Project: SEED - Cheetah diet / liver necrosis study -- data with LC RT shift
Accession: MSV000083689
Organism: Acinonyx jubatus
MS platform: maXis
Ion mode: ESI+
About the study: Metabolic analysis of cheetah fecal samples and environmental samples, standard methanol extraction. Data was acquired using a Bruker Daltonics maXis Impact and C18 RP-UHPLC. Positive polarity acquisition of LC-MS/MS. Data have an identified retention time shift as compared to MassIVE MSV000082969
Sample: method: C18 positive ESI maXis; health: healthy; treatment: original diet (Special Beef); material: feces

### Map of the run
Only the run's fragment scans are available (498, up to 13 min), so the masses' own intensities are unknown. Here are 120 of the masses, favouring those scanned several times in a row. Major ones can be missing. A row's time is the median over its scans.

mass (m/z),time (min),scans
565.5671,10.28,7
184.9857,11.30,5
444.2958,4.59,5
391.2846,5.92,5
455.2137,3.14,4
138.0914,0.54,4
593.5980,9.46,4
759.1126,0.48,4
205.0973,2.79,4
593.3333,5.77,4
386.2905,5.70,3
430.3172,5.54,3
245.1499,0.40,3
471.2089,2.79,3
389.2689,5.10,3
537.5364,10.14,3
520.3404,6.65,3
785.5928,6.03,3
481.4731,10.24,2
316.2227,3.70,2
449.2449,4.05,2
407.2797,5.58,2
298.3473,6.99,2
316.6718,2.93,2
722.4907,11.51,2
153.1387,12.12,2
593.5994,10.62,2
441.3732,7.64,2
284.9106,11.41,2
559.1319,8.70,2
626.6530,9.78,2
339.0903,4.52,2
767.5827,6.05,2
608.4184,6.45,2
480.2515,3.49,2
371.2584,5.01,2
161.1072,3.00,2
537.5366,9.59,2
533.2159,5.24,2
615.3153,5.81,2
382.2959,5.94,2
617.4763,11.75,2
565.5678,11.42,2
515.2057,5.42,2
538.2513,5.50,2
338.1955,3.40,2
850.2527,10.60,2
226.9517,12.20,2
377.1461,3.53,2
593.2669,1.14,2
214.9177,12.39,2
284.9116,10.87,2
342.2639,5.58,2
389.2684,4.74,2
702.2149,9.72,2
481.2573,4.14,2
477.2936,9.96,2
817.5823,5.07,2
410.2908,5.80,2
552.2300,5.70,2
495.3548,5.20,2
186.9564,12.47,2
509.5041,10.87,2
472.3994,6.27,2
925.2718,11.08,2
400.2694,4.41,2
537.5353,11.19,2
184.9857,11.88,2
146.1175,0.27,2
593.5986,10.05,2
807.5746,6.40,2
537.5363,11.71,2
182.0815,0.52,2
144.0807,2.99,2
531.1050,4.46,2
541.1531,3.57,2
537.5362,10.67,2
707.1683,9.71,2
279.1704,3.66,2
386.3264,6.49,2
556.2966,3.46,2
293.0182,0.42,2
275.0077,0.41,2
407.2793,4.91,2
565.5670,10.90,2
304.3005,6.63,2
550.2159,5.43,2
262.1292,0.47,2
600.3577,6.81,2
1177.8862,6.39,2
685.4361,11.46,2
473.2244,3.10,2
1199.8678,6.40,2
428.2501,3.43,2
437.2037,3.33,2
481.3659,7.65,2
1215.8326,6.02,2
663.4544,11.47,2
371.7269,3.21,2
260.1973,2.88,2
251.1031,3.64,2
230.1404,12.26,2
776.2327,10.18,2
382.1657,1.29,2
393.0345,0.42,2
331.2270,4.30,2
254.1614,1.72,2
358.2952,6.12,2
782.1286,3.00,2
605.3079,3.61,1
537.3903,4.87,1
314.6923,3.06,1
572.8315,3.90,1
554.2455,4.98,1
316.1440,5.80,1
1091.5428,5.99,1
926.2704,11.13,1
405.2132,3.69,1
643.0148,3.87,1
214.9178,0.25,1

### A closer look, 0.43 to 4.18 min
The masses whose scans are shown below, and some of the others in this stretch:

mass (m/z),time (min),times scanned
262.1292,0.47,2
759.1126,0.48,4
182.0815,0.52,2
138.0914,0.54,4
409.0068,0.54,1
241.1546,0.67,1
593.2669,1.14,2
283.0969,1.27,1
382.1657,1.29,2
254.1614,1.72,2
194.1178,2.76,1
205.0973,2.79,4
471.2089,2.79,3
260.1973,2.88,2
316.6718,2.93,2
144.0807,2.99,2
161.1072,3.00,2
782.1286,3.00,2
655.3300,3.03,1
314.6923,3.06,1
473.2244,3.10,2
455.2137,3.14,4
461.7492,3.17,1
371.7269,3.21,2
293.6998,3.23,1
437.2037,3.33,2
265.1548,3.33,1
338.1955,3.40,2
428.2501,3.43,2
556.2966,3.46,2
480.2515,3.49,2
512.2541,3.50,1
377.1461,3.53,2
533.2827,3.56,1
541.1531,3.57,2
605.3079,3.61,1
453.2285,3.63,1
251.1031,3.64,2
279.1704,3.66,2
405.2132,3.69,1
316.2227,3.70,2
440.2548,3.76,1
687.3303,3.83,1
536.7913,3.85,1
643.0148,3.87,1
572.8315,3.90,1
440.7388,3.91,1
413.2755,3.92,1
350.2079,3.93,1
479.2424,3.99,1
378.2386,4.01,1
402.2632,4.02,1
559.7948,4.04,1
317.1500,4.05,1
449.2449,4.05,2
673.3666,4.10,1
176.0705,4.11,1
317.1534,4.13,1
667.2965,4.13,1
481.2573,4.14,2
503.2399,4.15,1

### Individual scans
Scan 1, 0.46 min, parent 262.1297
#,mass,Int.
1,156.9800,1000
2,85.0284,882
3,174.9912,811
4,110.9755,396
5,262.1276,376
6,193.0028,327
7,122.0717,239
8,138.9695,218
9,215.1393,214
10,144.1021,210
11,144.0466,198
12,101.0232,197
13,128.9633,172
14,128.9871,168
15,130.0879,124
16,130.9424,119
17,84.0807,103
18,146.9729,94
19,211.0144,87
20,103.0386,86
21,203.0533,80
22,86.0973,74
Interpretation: Fragments are those of a acylcarnitine. Mass fits CAR 4:1;O2, C11H19NO6, as [M+H]+.
Peaks:
262.1276 precursor
144.1021 C7H14NO2+
122.0717 C8H10O+•
103.0386 C4H7O3+
101.0232 C4H5O3+
86.0973 C5H12N+
85.0284 C4H5O2+
84.0807 C5H10N+

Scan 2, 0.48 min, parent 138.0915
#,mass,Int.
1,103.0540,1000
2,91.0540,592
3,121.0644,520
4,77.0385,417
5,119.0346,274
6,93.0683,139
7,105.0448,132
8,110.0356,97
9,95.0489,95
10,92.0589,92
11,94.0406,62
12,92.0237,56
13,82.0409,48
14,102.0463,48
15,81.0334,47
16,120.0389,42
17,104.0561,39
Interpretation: C8H11NO, [M+H]+: Tyramine or an isomer (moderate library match). NCCc1ccc(O)cc1. Class: Benzenoids > Benzene and substituted derivatives.
Peaks:
121.0644 C8H9O+
103.0540 C8H7+
95.0489 C6H7O+
91.0540 C7H7+
77.0385 C6H5+

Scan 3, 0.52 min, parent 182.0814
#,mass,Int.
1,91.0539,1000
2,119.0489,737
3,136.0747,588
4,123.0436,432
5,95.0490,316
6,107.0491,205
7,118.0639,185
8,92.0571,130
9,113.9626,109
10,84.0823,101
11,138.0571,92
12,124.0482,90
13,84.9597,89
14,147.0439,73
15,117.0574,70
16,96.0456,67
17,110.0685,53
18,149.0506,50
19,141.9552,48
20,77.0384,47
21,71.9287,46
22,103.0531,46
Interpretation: Composition C9H12NO3+; not identified further. (p = 1.00). Likely class: Carboxylic acids and derivatives.
Peaks:
147.0439 C9H7O2+
123.0436 C7H7O2+
119.0489 C8H7O+
107.0491 C7H7O+
95.0490 C6H7O+
91.0539 C7H7+
77.0384 C6H5+

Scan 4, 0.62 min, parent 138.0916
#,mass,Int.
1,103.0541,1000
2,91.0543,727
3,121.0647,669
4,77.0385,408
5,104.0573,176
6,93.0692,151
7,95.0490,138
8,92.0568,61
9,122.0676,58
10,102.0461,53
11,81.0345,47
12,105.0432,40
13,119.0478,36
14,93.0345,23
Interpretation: Tyramine, C8H11NO, [M+H]+, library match (level 2). SMILES NCCc1ccc(O)cc1. (Benzenoids > Benzene and substituted derivatives).
Peaks:
121.0647 C8H9O+
103.0541 C8H7+
95.0490 C6H7O+
93.0692 C7H9+
91.0543 C7H7+ benzyl/tropylium
77.0385 C6H5+ phenyl

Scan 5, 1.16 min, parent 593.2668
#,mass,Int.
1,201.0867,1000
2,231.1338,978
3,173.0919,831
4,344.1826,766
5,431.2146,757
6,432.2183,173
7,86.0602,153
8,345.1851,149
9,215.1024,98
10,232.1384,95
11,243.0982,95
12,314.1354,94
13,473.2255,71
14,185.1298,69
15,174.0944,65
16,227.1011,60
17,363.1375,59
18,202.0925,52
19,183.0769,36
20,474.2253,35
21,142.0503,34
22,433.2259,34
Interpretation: Likely formula C24H40N4O13 ([M+H]+, ion C24H41N4O13+). (p = 0.93). Likely class: Carboxylic acids and derivatives.
Structure candidates for C24H40N4O13 [M+H]+, most likely first:
CC(C)C(NC(=O)C1CC(O)CN1C(=O)C1CC(O)CN1C(=O)C(N)COC1OC(CO)C(O)C(O)C1O)C(=O)O (in silico), p=14%
other, p=86%
Peaks:
473.2255 C20H33N4O9+
431.2146 C18H31N4O8+
344.1826 C15H26N3O6+
314.1354 C13H20N3O6+
243.0982 C10H15N2O5+
231.1338 C10H19N2O4+
215.1024 C9H15N2O4+
201.0867 C8H13N2O4+
173.0919 C7H13N2O3+
86.0602 C4H8NO+

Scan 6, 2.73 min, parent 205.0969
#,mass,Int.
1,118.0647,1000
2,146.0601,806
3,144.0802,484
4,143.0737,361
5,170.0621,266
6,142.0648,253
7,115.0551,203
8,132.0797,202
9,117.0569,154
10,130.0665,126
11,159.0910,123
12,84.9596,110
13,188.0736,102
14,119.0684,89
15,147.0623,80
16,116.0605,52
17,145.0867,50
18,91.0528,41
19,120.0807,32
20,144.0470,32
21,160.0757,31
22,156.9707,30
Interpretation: [M+H]+ of Tryptophan (C11H12N2O2); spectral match. NC(Cc1c[nH]c2ccccc12)C(=O)O. Compound class: Indoles and derivatives.
Peaks:
159.0910 C10H11N2+ tryptophan immonium
146.0601 C9H8NO+
144.0802 C10H10N+
143.0737 C10H9N+•
142.0648 C10H8N+
118.0647 C8H8N+ (*c1c[nH]c2ccccc12)
117.0569 C8H7N+•
115.0551 C9H7+

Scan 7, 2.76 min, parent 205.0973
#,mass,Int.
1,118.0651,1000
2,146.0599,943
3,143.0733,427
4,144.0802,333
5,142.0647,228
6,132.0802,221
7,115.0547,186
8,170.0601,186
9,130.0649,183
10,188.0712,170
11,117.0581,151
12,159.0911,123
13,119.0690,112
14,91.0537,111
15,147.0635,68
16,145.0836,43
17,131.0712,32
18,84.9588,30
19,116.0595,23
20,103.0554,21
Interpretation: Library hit: Tryptophan; C11H12N2O2; [M+H]+; NC(Cc1c[nH]c2ccccc12)C(=O)O. Class: Organoheterocyclic compounds > Indoles and derivatives.
Peaks:
188.0712 C11H10NO2+
170.0601 C11H8NO+
159.0911 C10H11N2+ tryptophan immonium
146.0599 C9H8NO+
144.0802 C10H10N+
143.0733 C10H9N+•
142.0647 C10H8N+
132.0802 C9H10N+ (*Cc1c[nH]c2ccccc12)
130.0649 C9H8N+ indolylmethyl (quinolinium)
118.0651 C8H8N+ (*c1c[nH]c2ccccc12)
117.0581 C8H7N+•
115.0547 C9H7+
91.0537 C7H7+

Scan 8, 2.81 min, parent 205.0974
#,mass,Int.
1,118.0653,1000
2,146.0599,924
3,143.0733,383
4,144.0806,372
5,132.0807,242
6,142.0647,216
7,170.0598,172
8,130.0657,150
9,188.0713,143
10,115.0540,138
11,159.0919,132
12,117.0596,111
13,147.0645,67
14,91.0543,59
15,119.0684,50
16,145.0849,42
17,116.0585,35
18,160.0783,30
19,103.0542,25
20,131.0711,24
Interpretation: [M+H]+ of Tryptophan (C11H12N2O2); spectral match. O=C(O)C(N)Cc1c[nH]c2ccccc12. Belongs to Organoheterocyclic compounds / Indoles and derivatives.
Peaks:
188.0713 C11H10NO2+
170.0598 C11H8NO+
159.0919 C10H11N2+ tryptophan immonium
146.0599 C9H8NO+
144.0806 C10H10N+
143.0733 C10H9N+•
142.0647 C10H8N+
132.0807 C9H10N+ (*Cc1c[nH]c2ccccc12)
130.0657 C9H8N+ indolylmethyl (quinolinium)
118.0653 C8H8N+ (*c1c[nH]c2ccccc12)
115.0540 C9H7+
91.0543 C7H7+

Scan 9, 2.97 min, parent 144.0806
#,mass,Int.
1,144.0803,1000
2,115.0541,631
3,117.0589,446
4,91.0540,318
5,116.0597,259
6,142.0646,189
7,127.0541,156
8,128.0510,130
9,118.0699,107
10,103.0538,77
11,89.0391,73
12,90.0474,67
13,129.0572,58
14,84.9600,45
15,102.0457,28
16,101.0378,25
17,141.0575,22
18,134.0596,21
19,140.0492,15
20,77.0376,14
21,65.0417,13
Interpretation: Composition C10H10N+; not identified further. (p = 1.00). Likely class: Indoles and derivatives.
Peaks:
144.0803 precursor
127.0541 C10H7+
115.0541 C9H7+
103.0538 C8H7+
91.0540 C7H7+
90.0474 C7H6+•
89.0391 C7H5+

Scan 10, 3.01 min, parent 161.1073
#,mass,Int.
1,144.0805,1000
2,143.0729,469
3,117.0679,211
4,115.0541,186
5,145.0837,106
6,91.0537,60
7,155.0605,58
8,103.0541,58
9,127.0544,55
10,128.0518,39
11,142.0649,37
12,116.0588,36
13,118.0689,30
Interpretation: Likely Tryptamine, NCCc1c[nH]c2ccccc12 (C10H12N2, [M+H]+). (p = 0.83). Likely class: Indoles and derivatives.
Structure candidates for C10H12N2 [M+H]+, most likely first:
Tryptamine, NCCc1c[nH]c2ccccc12, p=83%
other, p=17%
Peaks:
144.0805 C10H10N+
143.0729 C10H9N+•
115.0541 C9H7+
103.0541 C8H7+
91.0537 C7H7+

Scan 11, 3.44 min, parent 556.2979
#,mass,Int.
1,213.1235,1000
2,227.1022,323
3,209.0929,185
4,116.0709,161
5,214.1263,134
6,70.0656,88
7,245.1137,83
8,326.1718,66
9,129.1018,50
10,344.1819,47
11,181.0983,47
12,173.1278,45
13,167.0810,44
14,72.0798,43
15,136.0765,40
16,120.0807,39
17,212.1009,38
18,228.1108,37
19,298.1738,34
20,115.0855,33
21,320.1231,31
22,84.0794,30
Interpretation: Likely formula C25H41N5O9 ([M+H]+, ion C25H42N5O9+). (p = 0.97).
Structure candidates for C25H41N5O9 [M+H]+, most likely first:
CC(=O)NC(C(=O)NC(C(=O)NC(C(=O)N1CCCC1C(=O)N1CCCC1C(=O)O)C(C)C)C(C)O)C(C)O (in silico), p=21%
other, p=79%
Peaks:
344.1819 C15H26N3O6+
326.1718 C15H24N3O5+
245.1137 C10H17N2O5+
227.1022 C10H15N2O4+
213.1235 C10H17N2O3+
209.0929 C10H13N2O3+
173.1278 C8H17N2O2+
167.0810 C8H11N2O2+
136.0765 C8H10NO+
129.1018 C6H13N2O+
116.0709 C5H10NO2+
72.0798 C4H10N+
70.0656 C4H8N+

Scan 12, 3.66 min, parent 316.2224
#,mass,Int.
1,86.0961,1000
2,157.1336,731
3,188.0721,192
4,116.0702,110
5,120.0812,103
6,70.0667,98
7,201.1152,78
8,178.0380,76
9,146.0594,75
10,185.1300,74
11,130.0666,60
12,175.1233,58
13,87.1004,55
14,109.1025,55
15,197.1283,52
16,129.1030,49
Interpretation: Likely formula C15H29N3O4 ([M+H]+, ion C15H30N3O4+). (p = 0.94).
Peaks:
197.1283 C10H17N2O2+
157.1336 C8H17N2O+
146.0594 C9H8NO+
129.1030 C6H13N2O+
120.0812 C8H10N+
116.0702 C5H10NO2+
86.0961 C5H12N+

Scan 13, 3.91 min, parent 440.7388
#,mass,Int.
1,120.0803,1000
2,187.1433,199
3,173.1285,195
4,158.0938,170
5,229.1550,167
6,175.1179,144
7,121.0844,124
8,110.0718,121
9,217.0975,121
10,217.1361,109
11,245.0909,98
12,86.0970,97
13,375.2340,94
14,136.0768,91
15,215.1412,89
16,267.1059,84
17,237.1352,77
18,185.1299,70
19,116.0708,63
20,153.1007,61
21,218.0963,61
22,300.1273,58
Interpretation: Fragments with one fitting formula: 173.1285 C8H17N2O2+, 120.0803 C8H10N+, 116.0708 C5H10NO2+, 86.0970 C5H12N+. No confident formula. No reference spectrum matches.

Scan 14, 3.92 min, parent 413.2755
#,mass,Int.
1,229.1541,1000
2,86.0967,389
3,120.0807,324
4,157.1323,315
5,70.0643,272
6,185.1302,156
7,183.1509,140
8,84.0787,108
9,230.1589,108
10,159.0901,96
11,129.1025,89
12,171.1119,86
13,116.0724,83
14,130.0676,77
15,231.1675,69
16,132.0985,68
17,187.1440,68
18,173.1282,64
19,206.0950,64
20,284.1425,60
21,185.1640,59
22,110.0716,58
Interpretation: Likely formula C20H36N4O5 ([M+H]+, ion C20H37N4O5+). (p = 0.92). Likely class: Polypeptides. A better scan would help confirm this.
Peaks:
229.1541 C11H21N2O3+
187.1440 C9H19N2O2+
185.1640 C10H21N2O+
173.1282 C8H17N2O2+
171.1119 C8H15N2O2+
129.1025 C6H13N2O+
120.0807 C8H10N+
110.0716 C5H8N3+
86.0967 C5H12N+
70.0643 C4H8N+

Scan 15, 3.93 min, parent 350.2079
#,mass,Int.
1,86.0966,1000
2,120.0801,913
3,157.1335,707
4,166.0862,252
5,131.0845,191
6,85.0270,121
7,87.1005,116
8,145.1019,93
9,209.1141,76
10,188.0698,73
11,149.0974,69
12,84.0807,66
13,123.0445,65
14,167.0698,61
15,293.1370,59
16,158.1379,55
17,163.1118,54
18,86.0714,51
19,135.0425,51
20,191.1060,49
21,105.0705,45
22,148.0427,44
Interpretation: [M+H]+ of C18H27N3O4; a weak lead is Ile-Ala-Phe, CCC(C)C(N)C(=O)NC(C)C(=O)NC(Cc1ccccc1)C(=O)O or something close to it. (p = 0.68). Likely class: Polypeptides.
Peaks:
191.1060 C12H15O2+
188.0698 C11H10NO2+
167.0698 C9H11O3+
166.0862 C9H12NO2+
163.1118 C11H15O+
157.1335 C8H17N2O+
145.1019 C11H13+
123.0445 C7H7O2+
120.0801 C8H10N+
105.0705 C8H9+
86.0966 C5H12N+
86.0714 C3H8N3+
84.0807 C5H10N+

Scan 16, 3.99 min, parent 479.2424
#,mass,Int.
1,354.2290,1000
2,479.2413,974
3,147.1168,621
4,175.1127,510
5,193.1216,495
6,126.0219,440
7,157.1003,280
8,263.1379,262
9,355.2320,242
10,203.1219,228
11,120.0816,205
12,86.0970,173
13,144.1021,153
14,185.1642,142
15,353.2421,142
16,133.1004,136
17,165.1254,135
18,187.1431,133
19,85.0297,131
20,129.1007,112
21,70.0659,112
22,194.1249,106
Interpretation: Fragments with one fitting formula: 147.1168 C11H15+, 144.1021 C7H14NO2+, 86.0970 C5H12N+. No confident formula. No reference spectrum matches.

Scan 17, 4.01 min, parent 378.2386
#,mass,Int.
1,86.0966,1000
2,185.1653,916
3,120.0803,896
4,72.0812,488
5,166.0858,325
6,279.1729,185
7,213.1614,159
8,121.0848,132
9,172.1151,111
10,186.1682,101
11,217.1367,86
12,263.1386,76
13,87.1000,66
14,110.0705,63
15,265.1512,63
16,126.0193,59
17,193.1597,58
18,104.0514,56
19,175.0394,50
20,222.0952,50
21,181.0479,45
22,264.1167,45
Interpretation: Likely formula C20H31N3O4 ([M+H]+, ion C20H32N3O4+). (p = 0.97). Likely class: Polypeptides.
Structure candidates for C20H31N3O4 [M+H]+, most likely first:
Val-Leu-Phe, CC(C)CC(NC(=O)C(N)C(C)C)C(=O)NC(Cc1ccccc1)C(=O)O, p=19%
Val-Ile-Phe, CCC(C)C(NC(=O)C(N)C(C)C)C(=O)NC(Cc1ccccc1)C(=O)O, p=8%
other, p=73%
Peaks:
279.1729 C18H21N3+•
263.1386 C14H19N2O3+
193.1597 C13H21O+
185.1653 C10H21N2O+
175.0394 C10H7O3+
166.0858 C9H12NO2+
126.0193 C5H4NO3+
120.0803 C8H10N+
110.0705 C5H8N3+
86.0966 C5H12N+
72.0812 C4H10N+

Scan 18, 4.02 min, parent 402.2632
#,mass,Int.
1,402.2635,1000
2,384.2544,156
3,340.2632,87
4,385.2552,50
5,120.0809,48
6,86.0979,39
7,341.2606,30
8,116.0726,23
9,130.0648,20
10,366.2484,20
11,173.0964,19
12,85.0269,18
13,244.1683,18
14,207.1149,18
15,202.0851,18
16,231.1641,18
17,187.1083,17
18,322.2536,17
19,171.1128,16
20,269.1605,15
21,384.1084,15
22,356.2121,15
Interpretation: Likely formula C24H35NO4 ([M+H]+, ion C24H36NO4+). A better scan would help confirm this. (p = 0.71).
Structure candidates for C24H35NO4 [M+H]+, most likely first:
Aspochalasin D, CC1=CC2C=C(C)C(C)C3C(CC(C)C)N=C(O)C23C(=O)C=CC(O)C(O)CC1, p=5%
Aspergillin PZ, CC1=CC2C3C(CC(=O)C24C(=O)NC(CC(C)C)C4C1C)C1OC3(C)CCC1O, p=3%
Aspochalasin M, CC1=CC2C=C(C)C(C)C3C(CC(C)C)NC(=O)C23C(=O)CCC(O)C(=O)CC1, p=3%
other, p=89%
Peaks:
402.2635 precursor
384.2544 C24H34NO3+
340.2632 C23H34NO+
322.2536 C23H32N+
173.0964 C12H13O+
130.0648 C9H8N+
120.0809 C8H10N+

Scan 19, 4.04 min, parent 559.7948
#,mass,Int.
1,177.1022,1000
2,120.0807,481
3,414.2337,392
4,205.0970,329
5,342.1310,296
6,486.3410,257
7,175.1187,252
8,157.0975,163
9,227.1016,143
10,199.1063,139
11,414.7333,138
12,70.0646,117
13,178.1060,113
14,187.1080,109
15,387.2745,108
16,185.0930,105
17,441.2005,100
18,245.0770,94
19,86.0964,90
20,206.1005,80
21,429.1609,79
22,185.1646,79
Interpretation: Fragments with one fitting formula: 157.0975 C7H13N2O2+, 120.0807 C8H10N+, 86.0964 C5H12N+, 70.0646 C4H8N+. No confident formula. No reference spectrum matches.

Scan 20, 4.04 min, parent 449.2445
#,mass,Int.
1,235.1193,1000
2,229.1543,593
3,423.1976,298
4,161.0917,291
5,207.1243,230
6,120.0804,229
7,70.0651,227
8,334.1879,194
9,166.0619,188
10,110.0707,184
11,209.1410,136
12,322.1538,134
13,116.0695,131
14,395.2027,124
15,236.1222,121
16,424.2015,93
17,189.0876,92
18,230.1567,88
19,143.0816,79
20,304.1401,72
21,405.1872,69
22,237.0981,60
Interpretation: Likely magnesium adduct ion: MgC17H37N4O8+. (p = 0.81)

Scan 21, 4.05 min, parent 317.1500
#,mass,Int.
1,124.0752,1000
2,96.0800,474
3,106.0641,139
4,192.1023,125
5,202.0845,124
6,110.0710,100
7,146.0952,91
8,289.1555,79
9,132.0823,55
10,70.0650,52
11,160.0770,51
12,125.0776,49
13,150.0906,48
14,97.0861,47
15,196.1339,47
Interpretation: Likely formula C17H20N2O4 ([M+H]+, ion C17H21N2O4+). A better scan would help confirm this. (p = 0.76).
Structure candidates for C17H20N2O4 [M+H]+, most likely first:
Cc1c(C=O)[nH]c(Cc2[nH]c(C=O)c(C)c2CCC(=O)O)c1C (in silico), p=11%
other, p=89%
Peaks:
289.1555 C16H21N2O3+
196.1339 C11H18NO2+
192.1023 C11H14NO2+
150.0906 C9H12NO+
124.0752 C7H10NO+
96.0800 C6H10N+
70.0650 C4H8N+

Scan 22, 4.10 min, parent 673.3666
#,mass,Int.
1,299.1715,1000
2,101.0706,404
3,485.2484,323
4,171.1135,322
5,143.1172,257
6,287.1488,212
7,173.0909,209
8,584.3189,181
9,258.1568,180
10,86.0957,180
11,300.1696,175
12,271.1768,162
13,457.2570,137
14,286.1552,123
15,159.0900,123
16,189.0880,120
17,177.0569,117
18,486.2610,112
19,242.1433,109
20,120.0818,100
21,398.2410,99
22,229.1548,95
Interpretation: Likely formula C32H48N8O8 ([M+H]+, ion C32H49N8O8+). (p = 0.90).
Structure candidates for C32H48N8O8 [M+H]+, most likely first:
CC(C)CC(NC(=O)CN)C(=O)NC(CCC(N)=O)C(=O)NC(Cc1c[nH]c2ccccc12)C(=O)NC(C(=O)NC(C)C(=O)O)C(C)C (in silico), p=10%
other, p=90%
Peaks:
584.3189 C29H42N7O6+
486.2610 C26H36N3O6+
398.2410 C18H32N5O5+
287.1488 C14H23O6+
286.1552 C16H20N3O2+
271.1768 C12H23N4O3+
258.1568 C10H20N5O3+
229.1548 C11H21N2O3+
177.0569 C13H7N+•
171.1135 C8H15N2O2+
143.1172 C7H15N2O+
101.0706 C4H9N2O+
86.0957 C5H12N+

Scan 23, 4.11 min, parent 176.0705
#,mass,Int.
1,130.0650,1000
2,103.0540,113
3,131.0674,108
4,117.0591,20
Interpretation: Tentatively Indole-3-acetic acid, O=C(O)Cc1c[nH]c2ccccc12 (C10H9NO2, [M+H]+). (p = 0.53). Likely class: Indoles and derivatives.
Structure candidates for C10H9NO2 [M+H]+, most likely first:
Indole-3-acetic acid, O=C(O)Cc1c[nH]c2ccccc12, p=53%
other, p=47%
Peaks:
130.0650 C9H8N+
103.0540 C8H7+

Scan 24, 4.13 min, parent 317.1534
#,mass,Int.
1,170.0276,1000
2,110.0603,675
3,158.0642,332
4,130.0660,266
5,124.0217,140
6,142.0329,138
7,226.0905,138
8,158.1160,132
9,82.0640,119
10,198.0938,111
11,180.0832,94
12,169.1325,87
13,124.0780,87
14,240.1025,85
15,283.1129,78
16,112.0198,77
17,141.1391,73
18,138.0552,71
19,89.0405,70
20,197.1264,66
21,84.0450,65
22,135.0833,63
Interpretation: Tentative composition C14H25N2O4S+. (p = 0.54).
Peaks:
226.0905 C11H16NO2S+
198.0938 C10H16NOS+
180.0832 C10H14NS+
170.0276 C7H8NO2S+
158.0642 C7H12NOS+
142.0329 C6H8NOS+
141.1391 C8H17N2+
138.0552 C7H8NO2+
135.0833 C6H15OS+
130.0660 C9H8N+
124.0217 C6H6NS+
110.0603 C6H8NO+
84.0450 C4H6NO+

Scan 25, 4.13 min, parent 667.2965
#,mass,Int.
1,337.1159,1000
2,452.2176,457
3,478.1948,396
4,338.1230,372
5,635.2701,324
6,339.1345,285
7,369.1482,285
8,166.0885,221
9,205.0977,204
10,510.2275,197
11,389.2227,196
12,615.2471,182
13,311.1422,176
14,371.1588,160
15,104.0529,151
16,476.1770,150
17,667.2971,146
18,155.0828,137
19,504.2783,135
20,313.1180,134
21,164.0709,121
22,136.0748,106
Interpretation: Tentative composition C34H43N4O10+. (p = 0.64).
Peaks:
667.2971 precursor
635.2701 C33H39N4O9+
615.2471 C33H35N4O8+
510.2275 C32H32NO5+
478.1948 C23H30N2O9+•
476.1770 C23H28N2O9+•
452.2176 C25H30N3O5+
371.1588 C20H23N2O5+
369.1482 C25H21O3+
339.1345 C19H19N2O4+
338.1230 C16H20NO7+
337.1159 C16H19NO7+•
313.1180 C17H17N2O4+
311.1422 C23H19O+
205.0977 C11H13N2O2+
164.0709 C9H10NO2+
136.0748 C8H10NO+

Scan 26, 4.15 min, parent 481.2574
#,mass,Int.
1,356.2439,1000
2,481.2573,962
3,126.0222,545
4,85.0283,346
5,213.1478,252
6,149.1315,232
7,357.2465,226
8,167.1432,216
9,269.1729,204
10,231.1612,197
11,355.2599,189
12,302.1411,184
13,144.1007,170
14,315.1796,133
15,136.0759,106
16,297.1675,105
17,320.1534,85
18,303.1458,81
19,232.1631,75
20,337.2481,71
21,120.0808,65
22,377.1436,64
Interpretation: Likely formula C21H40N2O8S ([M+H]+, ion C21H41N2O8S+). (p = 0.94). Likely class: Fatty Acyls.
Structure candidates for C21H40N2O8S [M+H]+, most likely first:
C[N+](C)(C)CC(CC(=O)[O-])OC(=O)CCCCCCCCCCC(=O)NCCS(=O)(=O)O (in silico), p=22%
other, p=78%
Peaks:
481.2573 precursor
356.2439 C19H34NO5+
355.2599 C19H35N2O4+
337.2481 C19H33N2O3+
320.1534 C14H26NO5S+
315.1796 C16H27O6+
302.1411 C14H24NO4S+
231.1612 C15H21NO+•
213.1478 C12H21O3+
167.1432 C11H19O+
136.0759 C8H10NO+
126.0222 C2H8NO3S+
120.0808 C8H10N+
85.0283 C4H5O2+

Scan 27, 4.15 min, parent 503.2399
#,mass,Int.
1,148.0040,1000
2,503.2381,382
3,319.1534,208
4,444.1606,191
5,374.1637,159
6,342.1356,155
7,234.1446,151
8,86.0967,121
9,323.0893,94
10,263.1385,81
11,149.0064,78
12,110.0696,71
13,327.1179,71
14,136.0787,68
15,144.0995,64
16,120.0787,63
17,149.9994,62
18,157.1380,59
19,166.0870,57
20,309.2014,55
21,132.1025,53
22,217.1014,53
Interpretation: Elutes with scan 26, and together they fit one molecule, C21H40N2O8S, as [M+H]+ there and [M+Na]+ here. So this ion is probably C21H40N2NaO8S+.
Structure candidates for C21H40N2O8S [M+Na]+, most likely first:
C[N+](C)(C)CC(CC(=O)[O-])OC(=O)CCCCCCCCCCC(=O)NCCS(=O)(=O)O (in silico), p=18%
other, p=82%
Peaks:
503.2381 precursor
374.1637 C17H28NO6S+
342.1356 C14H25NNaO5S+
323.0893 C9H20N2NaO7S+
319.1534 C18H23O5+
309.2014 C13H29N2O6+
263.1385 C14H19N2O3+
234.1446 C15H22S+•
166.0870 C9H12NO2+
149.9994 C5H5NNaOS+
148.0040 C2H7NNaO3S+
136.0787 C5H14NOS+
132.1025 C6H14NO2+
120.0787 C6H11NNa+
86.0967 C5H12N+

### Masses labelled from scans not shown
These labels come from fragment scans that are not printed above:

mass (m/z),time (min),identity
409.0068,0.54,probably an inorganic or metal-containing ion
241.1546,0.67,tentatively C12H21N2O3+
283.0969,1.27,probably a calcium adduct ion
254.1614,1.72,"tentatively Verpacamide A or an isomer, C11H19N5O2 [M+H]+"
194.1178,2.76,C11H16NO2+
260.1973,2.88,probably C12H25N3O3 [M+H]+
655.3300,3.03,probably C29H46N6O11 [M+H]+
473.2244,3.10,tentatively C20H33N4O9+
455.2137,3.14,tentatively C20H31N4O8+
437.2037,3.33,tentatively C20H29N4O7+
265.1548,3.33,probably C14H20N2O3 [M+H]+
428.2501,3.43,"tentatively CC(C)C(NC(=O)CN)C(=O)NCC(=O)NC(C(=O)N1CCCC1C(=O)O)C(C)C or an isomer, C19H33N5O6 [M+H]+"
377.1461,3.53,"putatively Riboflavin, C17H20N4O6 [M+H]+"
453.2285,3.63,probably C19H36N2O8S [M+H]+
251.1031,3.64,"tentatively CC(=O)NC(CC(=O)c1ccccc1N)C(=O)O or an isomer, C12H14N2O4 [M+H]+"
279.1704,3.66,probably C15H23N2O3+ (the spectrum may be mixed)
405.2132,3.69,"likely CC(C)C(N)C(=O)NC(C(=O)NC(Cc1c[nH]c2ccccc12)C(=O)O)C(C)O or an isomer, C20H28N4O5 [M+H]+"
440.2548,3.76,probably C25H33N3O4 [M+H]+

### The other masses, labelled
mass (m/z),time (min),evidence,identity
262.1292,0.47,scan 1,"CAR 4:1;O2, C11H19NO6 [M+H]+"
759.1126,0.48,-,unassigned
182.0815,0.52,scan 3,C9H12NO3+
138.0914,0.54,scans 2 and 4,"putatively Tyramine, C8H11NO [M+H]+"
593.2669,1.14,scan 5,probably C24H40N4O13 [M+H]+
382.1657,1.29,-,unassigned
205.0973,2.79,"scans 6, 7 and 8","putatively Tryptophan, C11H12N2O2 [M+H]+"
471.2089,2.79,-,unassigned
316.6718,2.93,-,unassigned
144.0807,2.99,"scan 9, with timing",probably [M+H-NH3]+ of the molecule that gives 161.1072 (likely Tryptamine)
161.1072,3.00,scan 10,"likely Tryptamine, C10H12N2 [M+H]+"
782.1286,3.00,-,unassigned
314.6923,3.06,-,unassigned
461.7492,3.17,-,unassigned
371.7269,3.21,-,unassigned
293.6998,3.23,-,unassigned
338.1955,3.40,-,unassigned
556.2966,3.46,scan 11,probably C25H41N5O9 [M+H]+
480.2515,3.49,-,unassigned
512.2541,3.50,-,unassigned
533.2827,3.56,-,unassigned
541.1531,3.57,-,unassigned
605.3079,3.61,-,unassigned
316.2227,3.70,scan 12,probably C15H29N3O4 [M+H]+
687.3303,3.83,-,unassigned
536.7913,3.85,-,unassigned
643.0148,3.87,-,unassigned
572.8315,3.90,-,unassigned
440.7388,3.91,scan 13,unassigned
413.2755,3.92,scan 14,probably C20H36N4O5 [M+H]+
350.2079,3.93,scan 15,"tentatively Ile-Ala-Phe or an isomer, C18H27N3O4 [M+H]+"
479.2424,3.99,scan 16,unassigned
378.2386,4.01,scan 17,probably C20H31N3O4 [M+H]+
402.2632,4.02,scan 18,probably C24H35NO4 [M+H]+
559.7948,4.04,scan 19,unassigned
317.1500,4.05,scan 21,probably C17H20N2O4 [M+H]+
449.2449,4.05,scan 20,probably a magnesium adduct ion
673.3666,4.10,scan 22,probably C32H48N8O8 [M+H]+
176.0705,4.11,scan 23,"tentatively Indole-3-acetic acid, C10H9NO2 [M+H]+"
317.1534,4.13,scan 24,tentatively C14H25N2O4S+
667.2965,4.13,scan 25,tentatively C34H43N4O10+
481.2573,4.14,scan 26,probably C21H40N2O8S [M+H]+
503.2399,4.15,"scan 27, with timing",probably [M+Na]+ of the molecule that gives 481.2573 (C21H40N2O8S)

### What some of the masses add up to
- At 3.00 min, 2 masses probably come from one molecule, likely Tryptamine (C10H12N2): 161.1072 [M+H]+ and 144.0807 [M+H-NH3]+.
- At 4.14 min, 2 masses probably come from one molecule, C21H40N2O8S: 481.2573 [M+H]+ and 503.2399 [M+Na]+.